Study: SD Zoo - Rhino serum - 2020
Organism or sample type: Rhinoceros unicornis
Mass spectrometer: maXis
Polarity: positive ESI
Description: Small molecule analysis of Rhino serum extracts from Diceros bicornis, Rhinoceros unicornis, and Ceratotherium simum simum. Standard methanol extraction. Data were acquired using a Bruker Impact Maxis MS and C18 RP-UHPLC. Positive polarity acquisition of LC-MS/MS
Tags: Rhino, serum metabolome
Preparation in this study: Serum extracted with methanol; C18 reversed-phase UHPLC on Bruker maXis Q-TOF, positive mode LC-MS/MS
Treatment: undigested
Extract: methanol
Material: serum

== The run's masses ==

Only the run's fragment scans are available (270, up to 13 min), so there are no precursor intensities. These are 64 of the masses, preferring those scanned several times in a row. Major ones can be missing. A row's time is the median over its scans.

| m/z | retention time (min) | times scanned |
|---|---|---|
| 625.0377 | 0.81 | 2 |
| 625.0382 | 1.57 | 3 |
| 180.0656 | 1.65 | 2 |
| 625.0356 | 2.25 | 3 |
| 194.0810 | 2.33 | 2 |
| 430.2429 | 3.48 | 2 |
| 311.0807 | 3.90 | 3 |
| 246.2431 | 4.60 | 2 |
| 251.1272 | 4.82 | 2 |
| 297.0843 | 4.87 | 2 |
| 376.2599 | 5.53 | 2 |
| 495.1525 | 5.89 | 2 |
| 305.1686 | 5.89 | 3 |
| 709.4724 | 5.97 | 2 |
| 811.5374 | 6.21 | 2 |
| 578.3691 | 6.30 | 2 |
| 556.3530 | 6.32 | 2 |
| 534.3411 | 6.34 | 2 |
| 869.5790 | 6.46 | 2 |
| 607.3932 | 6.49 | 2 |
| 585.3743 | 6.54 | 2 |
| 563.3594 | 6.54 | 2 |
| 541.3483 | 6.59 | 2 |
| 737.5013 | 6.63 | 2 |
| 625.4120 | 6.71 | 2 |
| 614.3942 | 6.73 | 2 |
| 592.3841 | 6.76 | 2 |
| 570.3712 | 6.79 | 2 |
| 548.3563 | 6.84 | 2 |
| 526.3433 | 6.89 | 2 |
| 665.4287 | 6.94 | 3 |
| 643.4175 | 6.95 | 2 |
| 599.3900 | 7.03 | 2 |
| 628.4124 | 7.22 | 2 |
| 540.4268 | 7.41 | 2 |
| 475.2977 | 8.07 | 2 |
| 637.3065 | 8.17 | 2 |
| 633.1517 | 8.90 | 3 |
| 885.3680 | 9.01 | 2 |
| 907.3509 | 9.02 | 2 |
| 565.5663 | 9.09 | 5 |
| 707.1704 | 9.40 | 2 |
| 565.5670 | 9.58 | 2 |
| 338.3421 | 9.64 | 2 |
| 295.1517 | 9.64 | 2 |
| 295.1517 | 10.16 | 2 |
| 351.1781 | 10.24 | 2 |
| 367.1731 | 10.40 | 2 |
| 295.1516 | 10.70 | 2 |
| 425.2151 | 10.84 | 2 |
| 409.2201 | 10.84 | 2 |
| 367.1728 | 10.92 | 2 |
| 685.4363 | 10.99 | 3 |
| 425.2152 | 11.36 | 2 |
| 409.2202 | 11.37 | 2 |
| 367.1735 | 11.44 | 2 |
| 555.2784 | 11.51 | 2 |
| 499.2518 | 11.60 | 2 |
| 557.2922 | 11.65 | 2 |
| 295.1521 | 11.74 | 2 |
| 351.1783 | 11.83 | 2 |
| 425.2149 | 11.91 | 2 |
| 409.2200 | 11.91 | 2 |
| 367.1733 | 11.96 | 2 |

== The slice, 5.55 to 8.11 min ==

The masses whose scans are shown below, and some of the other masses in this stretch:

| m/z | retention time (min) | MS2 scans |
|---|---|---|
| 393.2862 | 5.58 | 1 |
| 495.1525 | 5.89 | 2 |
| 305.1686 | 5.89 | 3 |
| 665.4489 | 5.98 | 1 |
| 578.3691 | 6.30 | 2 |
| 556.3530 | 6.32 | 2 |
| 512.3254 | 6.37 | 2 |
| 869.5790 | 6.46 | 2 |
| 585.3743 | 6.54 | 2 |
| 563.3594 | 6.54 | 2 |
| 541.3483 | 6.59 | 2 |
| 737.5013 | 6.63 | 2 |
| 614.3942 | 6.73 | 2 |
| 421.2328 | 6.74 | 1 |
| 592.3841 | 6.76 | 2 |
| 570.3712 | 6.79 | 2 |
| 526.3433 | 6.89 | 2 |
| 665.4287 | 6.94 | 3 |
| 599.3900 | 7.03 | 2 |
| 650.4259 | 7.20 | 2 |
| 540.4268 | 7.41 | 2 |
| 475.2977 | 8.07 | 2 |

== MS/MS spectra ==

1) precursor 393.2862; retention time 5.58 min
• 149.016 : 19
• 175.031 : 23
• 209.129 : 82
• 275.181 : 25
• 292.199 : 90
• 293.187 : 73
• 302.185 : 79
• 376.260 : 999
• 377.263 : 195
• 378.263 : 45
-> Tentatively CC(C)(C)C(=O)Nc1cc(NC(=O)C(C)(C)C)cc(NC(=O)C(C)(C)C)c1 (C21H33N3O3, [M+NH4]+). Confidence 0.67.
Annotated peaks:
- 209.129 C11H17N2O2+
- 293.187 C16H25N2O3+
- 376.260 C21H34N3O3+ loss of NH3
Structure candidates for C21H33N3O3 [M+NH4]+, most likely first:
- CC(C)(C)C(=O)Nc1cc(NC(=O)C(C)(C)C)cc(NC(=O)C(C)(C)C)c1, p=0.67
- N-[3,5-bis(2-methylbutanoylamino)phenyl]-2-methylbutanamide, CCC(C)C(=O)Nc1cc(NC(=O)C(C)CC)cc(NC(=O)C(C)CC)c1, p=0.05
- other, p=0.28

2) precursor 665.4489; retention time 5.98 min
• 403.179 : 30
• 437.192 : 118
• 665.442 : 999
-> Ion formula probably C39H58FN4O4+. This scan alone may not settle the call.

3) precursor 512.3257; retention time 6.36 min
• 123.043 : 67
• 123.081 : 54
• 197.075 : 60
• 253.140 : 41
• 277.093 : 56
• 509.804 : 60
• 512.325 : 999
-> Ion formula probably C29H48NNaO3P+. This scan alone may not settle the call.

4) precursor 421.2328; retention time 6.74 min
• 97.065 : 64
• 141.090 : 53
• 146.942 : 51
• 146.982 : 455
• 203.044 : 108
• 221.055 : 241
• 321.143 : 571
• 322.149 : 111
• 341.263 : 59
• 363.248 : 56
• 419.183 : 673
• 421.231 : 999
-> Likely formula C18H39O7P ([M+Na]+, ion C18H39NaO7P+). Confidence 0.94.
Annotated peaks:
- 97.065 C6H9O+
- 141.090 C8H13O2+
- 146.982 C2H5NaO4P+
- 203.044 C6H13NaO4P+
- 221.055 C6H15NaO5P+
- 321.143 C12H27NaO6P+
- 421.231 C18H39NaO7P+ (precursor)
Structure candidates for C18H39O7P [M+Na]+, most likely first:
- Tri(butoxyethyl)phosphate, CCCCOCCOP(=O)(OCCOCCCC)OCCOCCCC, p=0.16
- other, p=0.84

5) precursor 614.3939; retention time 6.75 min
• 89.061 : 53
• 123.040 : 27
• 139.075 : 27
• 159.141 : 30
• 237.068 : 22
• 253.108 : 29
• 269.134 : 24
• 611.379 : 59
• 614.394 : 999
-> Ion formula probably C38H52N3O4+. This scan alone may not settle the call.

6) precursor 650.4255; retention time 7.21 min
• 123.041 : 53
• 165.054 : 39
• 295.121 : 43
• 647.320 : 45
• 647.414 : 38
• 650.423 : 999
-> Ion formula probably C36H60NO9+.

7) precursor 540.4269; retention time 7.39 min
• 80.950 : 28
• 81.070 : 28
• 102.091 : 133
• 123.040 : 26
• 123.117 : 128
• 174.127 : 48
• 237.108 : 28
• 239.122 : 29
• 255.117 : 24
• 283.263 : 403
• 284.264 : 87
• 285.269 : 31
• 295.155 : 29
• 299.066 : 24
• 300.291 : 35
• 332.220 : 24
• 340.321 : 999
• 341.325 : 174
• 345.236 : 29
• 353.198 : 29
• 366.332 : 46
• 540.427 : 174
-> Likely formula C31H57NO6 ([M+H]+, ion C31H58NO6+). Confidence 0.80.
Annotated peaks:
- 102.091 C5H12NO+
- 123.117 C9H15+
- 283.263 C18H35O2+
- 340.321 C21H42NO2+
- 540.427 C31H58NO6+ (precursor)
Structure candidates for C31H57NO6 [M+H]+, most likely first:
- CCCCCCCCCCCCCCCC(=O)OCCN1C(C)(C)CC(OC(=O)CCC(=O)O)CC1(C)C (in silico), p=0.23
- other, p=0.77

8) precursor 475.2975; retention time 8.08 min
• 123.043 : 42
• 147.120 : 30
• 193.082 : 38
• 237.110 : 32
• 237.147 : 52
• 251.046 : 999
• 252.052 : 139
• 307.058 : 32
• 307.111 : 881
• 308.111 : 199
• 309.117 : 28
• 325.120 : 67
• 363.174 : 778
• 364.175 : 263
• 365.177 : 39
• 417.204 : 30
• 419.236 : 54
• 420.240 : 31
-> Likely formula C28H43O4P ([M+H]+, ion C28H44O4P+). Confidence 0.90.
Annotated peaks:
- 251.046 C12H12O4P+
- 307.111 C16H20O4P+
- 363.174 C20H28O4P+
- 419.236 C24H36O4P+ loss of C4H8

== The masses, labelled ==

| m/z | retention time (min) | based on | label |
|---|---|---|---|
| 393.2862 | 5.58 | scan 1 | tentatively CC(C)(C)C(=O)Nc1cc(NC(=O)C(C)(C)C)cc(NC(=O)C(C)(C)C)c1, C21H33N3O3 [M+NH4]+, usually a lab contaminant |
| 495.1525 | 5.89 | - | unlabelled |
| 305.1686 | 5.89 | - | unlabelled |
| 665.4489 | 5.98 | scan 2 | tentatively C39H58FN4O4+ |
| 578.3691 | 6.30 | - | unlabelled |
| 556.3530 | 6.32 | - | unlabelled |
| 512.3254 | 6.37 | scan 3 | tentatively C29H48NNaO3P+ |
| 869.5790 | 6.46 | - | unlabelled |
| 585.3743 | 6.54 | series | probably a PEG-type polymer or detergent, in a series with steps of C2H4O |
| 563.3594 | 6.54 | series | probably a PEG-type polymer or detergent, in a series with steps of C2H4O |
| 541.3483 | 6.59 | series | probably a PEG-type polymer or detergent, in a series with steps of C2H4O |
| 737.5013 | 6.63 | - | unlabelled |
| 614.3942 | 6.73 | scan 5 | tentatively C38H52N3O4+ |
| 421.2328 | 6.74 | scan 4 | probably C18H39O7P [M+Na]+ |
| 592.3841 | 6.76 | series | probably a PEG-type polymer or detergent, in a series with steps of C2H4O |
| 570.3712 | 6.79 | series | probably a PEG-type polymer or detergent, in a series with steps of C2H4O |
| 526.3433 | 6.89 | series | probably a PEG-type polymer or detergent, in a series with steps of C2H4O |
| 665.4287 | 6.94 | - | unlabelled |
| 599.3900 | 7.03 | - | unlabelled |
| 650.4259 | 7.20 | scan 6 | tentatively C36H60NO9+, in a PEG-type series, so probably a contaminant |
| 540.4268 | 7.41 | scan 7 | probably C31H57NO6 [M+H]+ |
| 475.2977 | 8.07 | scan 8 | probably C28H43O4P [M+H]+ |